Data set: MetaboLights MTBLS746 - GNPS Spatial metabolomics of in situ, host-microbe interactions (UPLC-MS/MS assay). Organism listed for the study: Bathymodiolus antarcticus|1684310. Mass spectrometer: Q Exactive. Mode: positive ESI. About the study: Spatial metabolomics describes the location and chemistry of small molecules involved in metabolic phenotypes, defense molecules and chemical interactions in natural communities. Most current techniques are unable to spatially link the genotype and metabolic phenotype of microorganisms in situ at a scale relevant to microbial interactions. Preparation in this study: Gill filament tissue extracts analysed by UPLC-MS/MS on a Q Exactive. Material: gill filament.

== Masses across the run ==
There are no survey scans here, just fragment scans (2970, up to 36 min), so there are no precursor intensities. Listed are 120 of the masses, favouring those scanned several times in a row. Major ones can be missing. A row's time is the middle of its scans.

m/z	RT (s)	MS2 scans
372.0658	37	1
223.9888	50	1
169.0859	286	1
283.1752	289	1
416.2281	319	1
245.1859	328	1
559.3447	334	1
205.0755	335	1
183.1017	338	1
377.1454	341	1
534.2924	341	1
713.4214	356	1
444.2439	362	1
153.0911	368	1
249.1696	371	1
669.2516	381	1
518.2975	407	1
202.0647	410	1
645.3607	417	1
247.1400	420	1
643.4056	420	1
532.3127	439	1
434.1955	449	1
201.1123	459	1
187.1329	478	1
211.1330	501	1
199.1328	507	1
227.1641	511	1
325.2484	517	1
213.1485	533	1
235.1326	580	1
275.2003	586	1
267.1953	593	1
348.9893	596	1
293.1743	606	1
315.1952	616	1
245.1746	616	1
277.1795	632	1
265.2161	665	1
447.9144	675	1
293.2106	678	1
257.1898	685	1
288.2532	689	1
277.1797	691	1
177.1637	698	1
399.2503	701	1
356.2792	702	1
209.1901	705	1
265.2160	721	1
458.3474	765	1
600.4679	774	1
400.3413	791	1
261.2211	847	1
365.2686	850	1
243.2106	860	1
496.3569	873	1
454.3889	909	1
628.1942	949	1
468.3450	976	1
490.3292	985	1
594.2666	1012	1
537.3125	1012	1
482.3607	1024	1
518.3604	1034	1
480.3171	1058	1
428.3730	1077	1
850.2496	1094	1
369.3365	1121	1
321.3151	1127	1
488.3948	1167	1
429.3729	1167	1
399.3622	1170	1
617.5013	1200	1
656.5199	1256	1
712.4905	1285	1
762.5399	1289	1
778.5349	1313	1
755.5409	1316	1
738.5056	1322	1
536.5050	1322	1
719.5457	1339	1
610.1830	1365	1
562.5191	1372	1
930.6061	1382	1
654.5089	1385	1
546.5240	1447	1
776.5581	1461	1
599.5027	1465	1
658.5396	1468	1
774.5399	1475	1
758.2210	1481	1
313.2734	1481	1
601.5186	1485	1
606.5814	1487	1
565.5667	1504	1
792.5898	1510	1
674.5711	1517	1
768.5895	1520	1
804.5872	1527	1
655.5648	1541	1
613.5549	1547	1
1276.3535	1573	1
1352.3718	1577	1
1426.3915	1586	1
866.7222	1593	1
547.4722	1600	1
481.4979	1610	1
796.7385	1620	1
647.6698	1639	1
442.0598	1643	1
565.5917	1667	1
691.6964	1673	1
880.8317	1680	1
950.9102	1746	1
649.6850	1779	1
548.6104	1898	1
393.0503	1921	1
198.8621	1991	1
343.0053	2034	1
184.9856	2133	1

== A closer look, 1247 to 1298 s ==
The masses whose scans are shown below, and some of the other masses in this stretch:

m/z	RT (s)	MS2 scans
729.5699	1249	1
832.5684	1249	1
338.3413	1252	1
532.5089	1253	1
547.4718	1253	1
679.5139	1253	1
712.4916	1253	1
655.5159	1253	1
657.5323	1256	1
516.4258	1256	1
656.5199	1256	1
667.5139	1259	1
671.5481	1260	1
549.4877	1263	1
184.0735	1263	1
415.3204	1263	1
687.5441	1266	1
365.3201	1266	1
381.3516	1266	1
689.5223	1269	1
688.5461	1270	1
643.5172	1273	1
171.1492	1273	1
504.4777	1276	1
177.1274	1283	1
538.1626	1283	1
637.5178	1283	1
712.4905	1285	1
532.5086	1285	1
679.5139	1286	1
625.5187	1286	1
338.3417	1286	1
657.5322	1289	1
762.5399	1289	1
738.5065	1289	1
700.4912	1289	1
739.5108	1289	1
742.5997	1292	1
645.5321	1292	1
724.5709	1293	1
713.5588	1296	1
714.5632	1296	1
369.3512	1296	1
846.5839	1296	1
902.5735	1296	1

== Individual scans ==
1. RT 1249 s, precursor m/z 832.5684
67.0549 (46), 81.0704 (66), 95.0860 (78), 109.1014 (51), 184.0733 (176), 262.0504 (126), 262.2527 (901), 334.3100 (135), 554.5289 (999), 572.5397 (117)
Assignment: Fragments with one fitting formula: 109.1014 C8H13+, 95.0860 C7H11+, 81.0704 C6H9+.

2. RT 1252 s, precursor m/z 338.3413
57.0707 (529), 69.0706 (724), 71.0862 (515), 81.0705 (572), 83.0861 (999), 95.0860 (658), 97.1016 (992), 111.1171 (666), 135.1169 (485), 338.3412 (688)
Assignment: FA 22:1 amide, C22H43NO, [M+H]+ (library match).
Annotated peaks:
  57.0707 C4H9+
  69.0706 C5H9+
  71.0862 C5H11+
  81.0705 C6H9+
  83.0861 C6H11+
  95.0860 C7H11+
  97.1016 C7H13+
  111.1171 C8H15+
  135.1169 C10H15+
  338.3412 precursor

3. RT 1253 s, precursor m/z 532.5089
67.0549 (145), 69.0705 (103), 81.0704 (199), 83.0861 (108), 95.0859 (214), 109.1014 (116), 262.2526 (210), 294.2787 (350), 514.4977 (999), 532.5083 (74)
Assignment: Ion formula C35H66NO2+; adduct and structure open.

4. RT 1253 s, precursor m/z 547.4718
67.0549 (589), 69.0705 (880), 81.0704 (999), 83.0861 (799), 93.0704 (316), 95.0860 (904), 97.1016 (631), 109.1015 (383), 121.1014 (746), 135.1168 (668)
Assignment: Ion C35H63O4+, likely [M+H-H2O]+ of C35H64O5; structure open. (p = 0.95). Class: Glycerolipids.
Annotated peaks:
  67.0549 C5H7+
  69.0705 C5H9+
  81.0704 C6H9+
  83.0861 C6H11+
  93.0704 C7H9+
  95.0860 C7H11+
  97.1016 C7H13+
  109.1015 C8H13+
  121.1014 C9H13+
  135.1168 C10H15+

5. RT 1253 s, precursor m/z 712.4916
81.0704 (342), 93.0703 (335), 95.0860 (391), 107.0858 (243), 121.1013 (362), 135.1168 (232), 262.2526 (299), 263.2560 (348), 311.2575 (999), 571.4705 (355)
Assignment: Tentative composition C39H71NO8P+. (p = 0.74). Class: Glycerophospholipids.
Annotated peaks:
  81.0704 C6H9+
  93.0703 C7H9+
  95.0860 C7H11+
  107.0858 C8H11+
  121.1013 C9H13+
  135.1168 C10H15+

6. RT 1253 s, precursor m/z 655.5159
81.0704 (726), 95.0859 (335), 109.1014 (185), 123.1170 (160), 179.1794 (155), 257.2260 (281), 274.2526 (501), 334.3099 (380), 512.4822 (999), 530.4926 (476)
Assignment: Fragments with one fitting formula: 123.1170 C9H15+, 109.1014 C8H13+, 95.0859 C7H11+, 81.0704 C6H9+.

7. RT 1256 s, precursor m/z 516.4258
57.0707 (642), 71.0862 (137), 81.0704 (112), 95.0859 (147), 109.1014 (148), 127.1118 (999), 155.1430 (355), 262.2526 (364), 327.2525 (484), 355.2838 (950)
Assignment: Ion C29H58NO6+, likely [M+NH4]+ of C29H54O6; structure open. (p = 0.98). Class: Glycerolipids.
Annotated peaks:
  57.0707 C4H9+
  71.0862 C5H11+
  81.0704 C6H9+
  95.0859 C7H11+
  109.1014 C8H13+
  127.1118 C8H15O+
  155.1430 C10H19O+

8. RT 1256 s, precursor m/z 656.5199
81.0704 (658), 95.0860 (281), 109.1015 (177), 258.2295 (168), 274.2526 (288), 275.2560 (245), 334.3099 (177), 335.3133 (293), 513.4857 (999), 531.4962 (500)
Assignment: Fragments with one fitting formula: 109.1015 C8H13+, 95.0860 C7H11+, 81.0704 C6H9+.

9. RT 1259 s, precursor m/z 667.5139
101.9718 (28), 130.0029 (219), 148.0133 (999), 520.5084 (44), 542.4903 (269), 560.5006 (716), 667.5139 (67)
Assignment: Ion C36H73N2NaO5P+, likely [M+Na]+ of C36H73N2O5P; structure open. (p = 0.76).
Annotated peaks:
  148.0133 C2H8NNaO3P+
  520.5084 C32H67NNaO2+ (loss of C4H6NO3P)
  667.5139 precursor
Chance of each structure for C36H73N2O5P [M+Na]+:
  CCCCCCCCCCCCCC=CC(O)C(COP(=O)(O)CCN)NC(=O)CCCCCCCCCCCCCCC: 0.13
  other: 0.87

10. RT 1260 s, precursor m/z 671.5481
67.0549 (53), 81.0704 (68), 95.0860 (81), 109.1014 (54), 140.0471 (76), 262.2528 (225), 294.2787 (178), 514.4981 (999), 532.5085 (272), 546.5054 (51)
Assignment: Tentative composition C38H76N2O5P+. (p = 0.56).
Annotated peaks:
  67.0549 C5H7+
  81.0704 C6H9+
  95.0860 C7H11+
  109.1014 C8H13+
  140.0471 C3H11NO3P+
  262.2528 C18H32N+
  514.4981 C35H64NO+

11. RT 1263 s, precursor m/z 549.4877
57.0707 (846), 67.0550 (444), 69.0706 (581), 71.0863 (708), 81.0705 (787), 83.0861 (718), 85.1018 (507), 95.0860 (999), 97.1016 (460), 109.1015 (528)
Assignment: Ion C35H65O4+, likely [M+H-H2O]+ of C35H66O5; structure open. (p = 0.97). Class: Glycerolipids.
Annotated peaks:
  57.0707 C4H9+
  67.0550 C5H7+
  69.0706 C5H9+
  71.0863 C5H11+
  81.0705 C6H9+
  83.0861 C6H11+
  85.1018 C6H13+
  95.0860 C7H11+
  97.1016 C7H13+
  109.1015 C8H13+

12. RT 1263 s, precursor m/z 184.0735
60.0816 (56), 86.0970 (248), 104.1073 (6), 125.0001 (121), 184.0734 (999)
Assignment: Ion formula C5H15NO4P+; adduct and structure open. (p = 1.00).
Annotated peaks:
  60.0816 C3H10N+ (loss of C2H5O4P)
  86.0970 C5H12N+ (loss of H3PO4)
  125.0001 C2H6O4P+ (loss of C3H9N)
  184.0734 precursor
Chance of each structure for C5H14NO4P [M]+:
  Phosphocholine, C[N+](C)(C)CCOP(=O)([O-])O: 0.49
  other: 0.51

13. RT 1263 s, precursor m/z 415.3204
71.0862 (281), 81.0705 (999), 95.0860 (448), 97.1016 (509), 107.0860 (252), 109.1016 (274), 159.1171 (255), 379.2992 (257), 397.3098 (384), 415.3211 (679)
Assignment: Ion formula C27H43O3+; adduct and structure open. (p = 1.00).
Annotated peaks:
  71.0862 C5H11+
  81.0705 C6H9+
  95.0860 C7H11+
  97.1016 C7H13+
  107.0860 C8H11+
  109.1016 C8H13+
  159.1171 C12H15+
  415.3211 precursor

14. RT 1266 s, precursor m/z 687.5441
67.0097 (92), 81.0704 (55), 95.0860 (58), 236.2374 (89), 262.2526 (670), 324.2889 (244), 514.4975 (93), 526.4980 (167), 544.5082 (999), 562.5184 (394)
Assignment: Fragments with one fitting formula: 95.0860 C7H11+, 81.0704 C6H9+.

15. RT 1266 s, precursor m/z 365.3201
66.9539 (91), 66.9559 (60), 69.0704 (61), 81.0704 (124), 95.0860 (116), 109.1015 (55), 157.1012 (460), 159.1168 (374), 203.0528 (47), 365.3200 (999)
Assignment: Tentative composition C27H41+. (p = 0.78).
Annotated peaks:
  69.0704 C5H9+
  81.0704 C6H9+
  95.0860 C7H11+
  109.1015 C8H13+
  157.1012 C12H13+
  159.1168 C12H15+
  365.3200 precursor

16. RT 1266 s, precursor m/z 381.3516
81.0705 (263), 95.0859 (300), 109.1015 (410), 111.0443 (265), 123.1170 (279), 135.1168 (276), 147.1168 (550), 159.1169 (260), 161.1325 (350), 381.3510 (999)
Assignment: Ion formula C28H45+; adduct and structure open. (p = 0.99).
Annotated peaks:
  81.0705 C6H9+
  95.0859 C7H11+
  109.1015 C8H13+
  123.1170 C9H15+
  135.1168 C10H15+
  147.1168 C11H15+
  159.1169 C12H15+
  161.1325 C12H17+
  381.3510 precursor
Chance of each structure for C28H46O [M+H-H2O]+:
  24-Methylenecholesterol, C=C(CCC(C)C1CCC2C3CC=C4CC(O)CCC4(C)C3CCC12C)C(C)C: 0.12
  other: 0.88

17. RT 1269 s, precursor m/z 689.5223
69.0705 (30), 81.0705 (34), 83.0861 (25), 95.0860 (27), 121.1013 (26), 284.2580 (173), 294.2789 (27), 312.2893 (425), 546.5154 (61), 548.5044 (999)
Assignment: Probably PE O-32:3, C37H70NO7P, as [M+NH4]+. (p = 0.88).
Annotated peaks:
  548.5044 C35H66NO3+ (loss of C2H8NO4P)

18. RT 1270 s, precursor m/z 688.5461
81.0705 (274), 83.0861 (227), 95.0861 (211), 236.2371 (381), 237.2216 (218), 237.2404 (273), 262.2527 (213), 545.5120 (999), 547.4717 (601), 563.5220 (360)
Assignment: Fragments with one fitting formula: 95.0861 C7H11+, 83.0861 C6H11+, 81.0705 C6H9+.

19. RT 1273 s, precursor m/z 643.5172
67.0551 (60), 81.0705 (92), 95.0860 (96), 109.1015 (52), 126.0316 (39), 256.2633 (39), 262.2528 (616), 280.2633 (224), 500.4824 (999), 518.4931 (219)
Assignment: Ion C36H72N2O5P+, likely [M+H]+ of C36H71N2O5P; structure open. (p = 0.88).
Annotated peaks:
  67.0551 C5H7+
  81.0705 C6H9+
  95.0860 C7H11+
  109.1015 C8H13+
  262.2528 C18H32N+
  500.4824 C34H62NO+
  518.4931 C34H64NO2+ (loss of C2H8NO3P)
Chance of each structure for C36H71N2O5P [M+H]+:
  CCCCCCCCCC=CCCC=CC(O)C(COP(=O)(O)CCN)NC(=O)CCCCCCCCCCCCCCC: 0.46
  other: 0.54

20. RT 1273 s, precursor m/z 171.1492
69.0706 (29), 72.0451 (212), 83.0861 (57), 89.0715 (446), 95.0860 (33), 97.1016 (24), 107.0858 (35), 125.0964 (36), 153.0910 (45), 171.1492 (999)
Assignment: Tentatively 3-Cyclohexyl-1,1-dimethylurea, CN(C)C(=O)NC1CCCCC1 or a related isomer (C9H18N2O, [M+H]+). (p = 0.55).
Annotated peaks:
  69.0706 C5H9+ (loss of C4H10N2O)
  72.0451 C3H6NO+ (loss of C6H13N)
  83.0861 C6H11+ (loss of C3H8N2O)
  89.0715 C3H9N2O+ (loss of C6H10)
  95.0860 C7H11+ (loss of C2H8N2O)
  97.1016 C7H13+ (loss of C2H6N2O)
  107.0858 C8H11+
  125.0964 C8H13O+ (loss of CH6N2)
  171.1492 precursor
Chance of each structure for C9H18N2O [M+H]+:
  3-Cyclohexyl-1,1-dimethylurea, CN(C)C(=O)NC1CCCCC1: 0.31
  other: 0.69

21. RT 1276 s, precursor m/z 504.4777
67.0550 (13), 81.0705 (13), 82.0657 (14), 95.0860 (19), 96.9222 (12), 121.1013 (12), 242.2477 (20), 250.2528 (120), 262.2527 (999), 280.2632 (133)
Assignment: Tentatively the lipid Cer 33:2;O2 (C33H63NO3, [M+H-H2O]+). (p = 0.56).
Annotated peaks:
  250.2528 C17H32N+
  262.2527 C18H32N+

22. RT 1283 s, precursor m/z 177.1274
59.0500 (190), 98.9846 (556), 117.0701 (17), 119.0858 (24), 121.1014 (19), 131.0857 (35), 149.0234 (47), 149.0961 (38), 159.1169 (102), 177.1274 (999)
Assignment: Ion formula C12H17O+; adduct and structure open.

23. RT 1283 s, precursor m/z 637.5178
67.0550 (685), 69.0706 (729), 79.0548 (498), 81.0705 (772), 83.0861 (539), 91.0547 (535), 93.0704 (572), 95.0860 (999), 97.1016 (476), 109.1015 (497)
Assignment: Tentative composition C42H69O4+.
Annotated peaks:
  67.0550 C5H7+
  69.0706 C5H9+
  79.0548 C6H7+
  81.0705 C6H9+
  83.0861 C6H11+
  91.0547 C7H7+
  93.0704 C7H9+
  95.0860 C7H11+
  97.1016 C7H13+
  109.1015 C8H13+

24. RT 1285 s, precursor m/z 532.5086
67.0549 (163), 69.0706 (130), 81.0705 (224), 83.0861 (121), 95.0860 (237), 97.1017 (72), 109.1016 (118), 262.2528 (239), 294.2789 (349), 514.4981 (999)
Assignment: Tentatively the lipid Cer 35:2;O2 (C35H67NO3, [M+H-H2O]+). (p = 0.54).
Annotated peaks:
  67.0549 C5H7+
  69.0706 C5H9+
  81.0705 C6H9+
  83.0861 C6H11+
  95.0860 C7H11+
  97.1017 C7H13+
  109.1016 C8H13+
  262.2528 C18H32N+
  514.4981 C35H64NO+ (loss of H2O)

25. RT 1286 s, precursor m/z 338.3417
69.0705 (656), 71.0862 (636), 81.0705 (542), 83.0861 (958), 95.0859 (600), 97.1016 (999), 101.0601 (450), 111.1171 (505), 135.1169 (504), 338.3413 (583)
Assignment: FA 22:1 amide, C22H43NO, [M+H]+ (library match). Compound class: fatty acid amide.
Annotated peaks:
  69.0705 C5H9+
  71.0862 C5H11+
  81.0705 C6H9+
  83.0861 C6H11+
  95.0859 C7H11+
  97.1016 C7H13+
  111.1171 C8H15+
  135.1169 C10H15+
  338.3413 precursor

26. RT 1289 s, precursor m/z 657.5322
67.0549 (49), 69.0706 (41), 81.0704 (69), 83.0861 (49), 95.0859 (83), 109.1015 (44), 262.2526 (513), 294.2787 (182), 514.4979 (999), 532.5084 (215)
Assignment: Tentative composition C37H74N2O5P+.

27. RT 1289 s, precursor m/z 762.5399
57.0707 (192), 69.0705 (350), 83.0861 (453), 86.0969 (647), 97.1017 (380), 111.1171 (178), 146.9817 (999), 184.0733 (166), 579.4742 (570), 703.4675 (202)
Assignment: Ion C42H78NNaO7P+, likely [M+Na]+ of C42H78NO7P; structure open. (p = 0.85).
Annotated peaks:
  57.0707 C4H9+
  69.0705 C5H9+
  83.0861 C6H11+
  86.0969 C5H12N+
  97.1017 C7H13+
  111.1171 C8H15+
  146.9817 C2H5NaO4P+
  703.4675 C39H69NaO7P+ (loss of C3H9N)

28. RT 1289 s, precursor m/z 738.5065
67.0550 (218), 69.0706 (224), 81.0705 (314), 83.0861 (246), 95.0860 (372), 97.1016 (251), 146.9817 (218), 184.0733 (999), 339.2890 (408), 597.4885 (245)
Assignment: Ion formula C41H73NO8P+; adduct and structure open. (p = 0.99).
Annotated peaks:
  67.0550 C5H7+
  69.0706 C5H9+
  81.0705 C6H9+
  83.0861 C6H11+
  95.0860 C7H11+
  97.1016 C7H13+
  184.0733 C5H15NO4P+
  597.4885 C39H65O4+ (loss of C2H8NO4P)

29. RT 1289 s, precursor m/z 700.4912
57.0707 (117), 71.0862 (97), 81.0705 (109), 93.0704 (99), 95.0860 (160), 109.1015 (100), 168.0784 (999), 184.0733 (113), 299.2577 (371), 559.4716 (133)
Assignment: Tentative composition C38H71NO8P+. (p = 0.86). Class: Glycerophospholipids.
Annotated peaks:
  57.0707 C4H9+
  71.0862 C5H11+
  81.0705 C6H9+
  93.0704 C7H9+
  95.0860 C7H11+
  109.1015 C8H13+
  168.0784 C5H15NO3P+
  184.0733 C5H15NO4P+

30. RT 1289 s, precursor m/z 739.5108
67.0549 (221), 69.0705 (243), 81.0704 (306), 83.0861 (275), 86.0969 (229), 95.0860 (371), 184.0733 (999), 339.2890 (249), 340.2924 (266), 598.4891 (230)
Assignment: Ion formula C41H73NO8P+; adduct and structure open. (p = 0.97) Class: Glycerophospholipids. What was isolated is the M+1 isotope of that ion.

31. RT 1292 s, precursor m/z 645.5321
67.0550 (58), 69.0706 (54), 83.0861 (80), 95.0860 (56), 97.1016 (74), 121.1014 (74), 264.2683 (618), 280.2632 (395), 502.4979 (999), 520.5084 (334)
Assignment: Ion formula C36H74N2O5P+; adduct and structure open.

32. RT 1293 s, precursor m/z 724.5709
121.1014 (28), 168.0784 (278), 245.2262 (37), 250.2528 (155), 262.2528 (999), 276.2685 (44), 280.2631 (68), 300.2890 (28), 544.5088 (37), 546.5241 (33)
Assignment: Tentatively the lipid HexCer 36:3;O2 (C42H77NO8, [M+H]+). (p = 0.59).
Annotated peaks:
  168.0784 C9H12O3+•
  250.2528 C17H32N+
  262.2528 C18H32N+
  276.2685 C19H34N+

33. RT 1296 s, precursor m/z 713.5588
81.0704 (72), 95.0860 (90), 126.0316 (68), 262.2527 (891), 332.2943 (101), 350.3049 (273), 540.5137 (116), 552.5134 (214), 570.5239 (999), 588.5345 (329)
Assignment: Tentative composition C40H78N2O6P+.

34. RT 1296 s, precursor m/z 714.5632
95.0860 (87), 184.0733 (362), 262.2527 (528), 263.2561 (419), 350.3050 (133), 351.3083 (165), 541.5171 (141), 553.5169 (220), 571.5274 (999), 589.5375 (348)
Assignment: Fragments with one fitting formula: 95.0860 C7H11+.

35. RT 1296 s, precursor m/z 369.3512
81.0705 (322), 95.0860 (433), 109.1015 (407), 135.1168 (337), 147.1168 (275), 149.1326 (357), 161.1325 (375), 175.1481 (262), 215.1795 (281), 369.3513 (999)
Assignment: Ion formula C27H45+; adduct and structure open. (p = 1.00). Class: Steroids and steroid derivatives.
Annotated peaks:
  81.0705 C6H9+
  95.0860 C7H11+
  109.1015 C8H13+
  135.1168 C10H15+
  147.1168 C11H15+
  149.1326 C11H17+
  161.1325 C12H17+
  175.1481 C13H19+ (loss of C14H26)
  215.1795 C16H23+ (loss of C11H22)
  369.3513 precursor

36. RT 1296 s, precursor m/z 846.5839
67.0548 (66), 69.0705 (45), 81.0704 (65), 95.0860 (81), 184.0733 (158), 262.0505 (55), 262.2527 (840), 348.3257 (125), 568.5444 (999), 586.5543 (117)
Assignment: Fragments with one fitting formula: 95.0860 C7H11+, 81.0704 C6H9+, 67.0548 C5H7+.

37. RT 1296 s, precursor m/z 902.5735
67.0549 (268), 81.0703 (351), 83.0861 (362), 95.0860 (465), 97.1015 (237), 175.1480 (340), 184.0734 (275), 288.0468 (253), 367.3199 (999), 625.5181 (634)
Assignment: PI 38:5, C47H81O13P, [M+NH4]+; phosphatidylinositol by its class-specific fragments.
Annotated peaks:
  67.0549 C5H7+
  81.0703 C6H9+
  83.0861 C6H11+
  95.0860 C7H11+
  97.1015 C7H13+
  175.1480 C13H19+
  625.5181 C34H74O7P+

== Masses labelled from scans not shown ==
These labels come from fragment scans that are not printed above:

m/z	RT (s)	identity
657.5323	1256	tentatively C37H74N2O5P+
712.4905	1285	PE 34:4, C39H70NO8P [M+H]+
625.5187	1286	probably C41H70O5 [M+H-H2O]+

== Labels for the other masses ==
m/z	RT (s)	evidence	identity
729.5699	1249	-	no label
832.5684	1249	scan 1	no label
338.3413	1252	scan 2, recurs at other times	putatively FA 22:1 amide, C22H43NO [M+H]+, usually a lab contaminant (perhaps background, or a peak's tail)
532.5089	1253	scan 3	probably C35H66NO2+
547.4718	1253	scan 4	probably C35H64O5 [M+H-H2O]+
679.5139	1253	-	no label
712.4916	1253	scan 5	tentatively C39H71NO8P+
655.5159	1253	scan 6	no label
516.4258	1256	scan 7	probably C29H54O6 [M+NH4]+
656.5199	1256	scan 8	no label
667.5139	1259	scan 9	probably C36H73N2O5P [M+Na]+
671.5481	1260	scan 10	tentatively C38H76N2O5P+
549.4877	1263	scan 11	probably C35H66O5 [M+H-H2O]+
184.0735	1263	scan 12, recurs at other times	C5H15NO4P+ (perhaps background, or a peak's tail)
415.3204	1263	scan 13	C27H43O3+
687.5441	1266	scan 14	no label
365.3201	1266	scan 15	tentatively C27H41+
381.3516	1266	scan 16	C28H45+
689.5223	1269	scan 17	likely PE O-32:3, C37H70NO7P [M+NH4]+
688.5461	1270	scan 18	no label
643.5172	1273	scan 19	probably C36H71N2O5P [M+H]+
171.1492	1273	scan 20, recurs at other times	tentatively 3-Cyclohexyl-1,1-dimethylurea or an isomer, C9H18N2O [M+H]+ (perhaps background, or a peak's tail)
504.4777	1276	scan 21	tentatively Cer 33:2;O2, C33H63NO3 [M+H-H2O]+
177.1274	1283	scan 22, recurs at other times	probably C12H17O+ (perhaps background, or a peak's tail)
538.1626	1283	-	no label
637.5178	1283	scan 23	tentatively C42H69O4+
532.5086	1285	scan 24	tentatively Cer 35:2;O2, C35H67NO3 [M+H-H2O]+
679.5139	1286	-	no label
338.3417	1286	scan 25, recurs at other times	putatively FA 22:1 amide, C22H43NO [M+H]+, usually a lab contaminant (perhaps background, or a peak's tail)
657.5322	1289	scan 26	tentatively C37H74N2O5P+
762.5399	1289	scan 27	probably C42H78NO7P [M+Na]+
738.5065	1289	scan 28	C41H73NO8P+
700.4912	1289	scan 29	tentatively C38H71NO8P+
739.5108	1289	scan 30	perhaps an isotope peak of C41H73NO8P+
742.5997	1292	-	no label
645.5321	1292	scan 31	probably C36H74N2O5P+
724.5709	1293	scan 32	tentatively HexCer 36:3;O2, C42H77NO8 [M+H]+
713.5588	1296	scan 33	tentatively C40H78N2O6P+
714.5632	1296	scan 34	no label
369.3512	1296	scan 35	C27H45+
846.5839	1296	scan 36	no label
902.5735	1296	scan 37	PI 38:5, C47H81O13P [M+NH4]+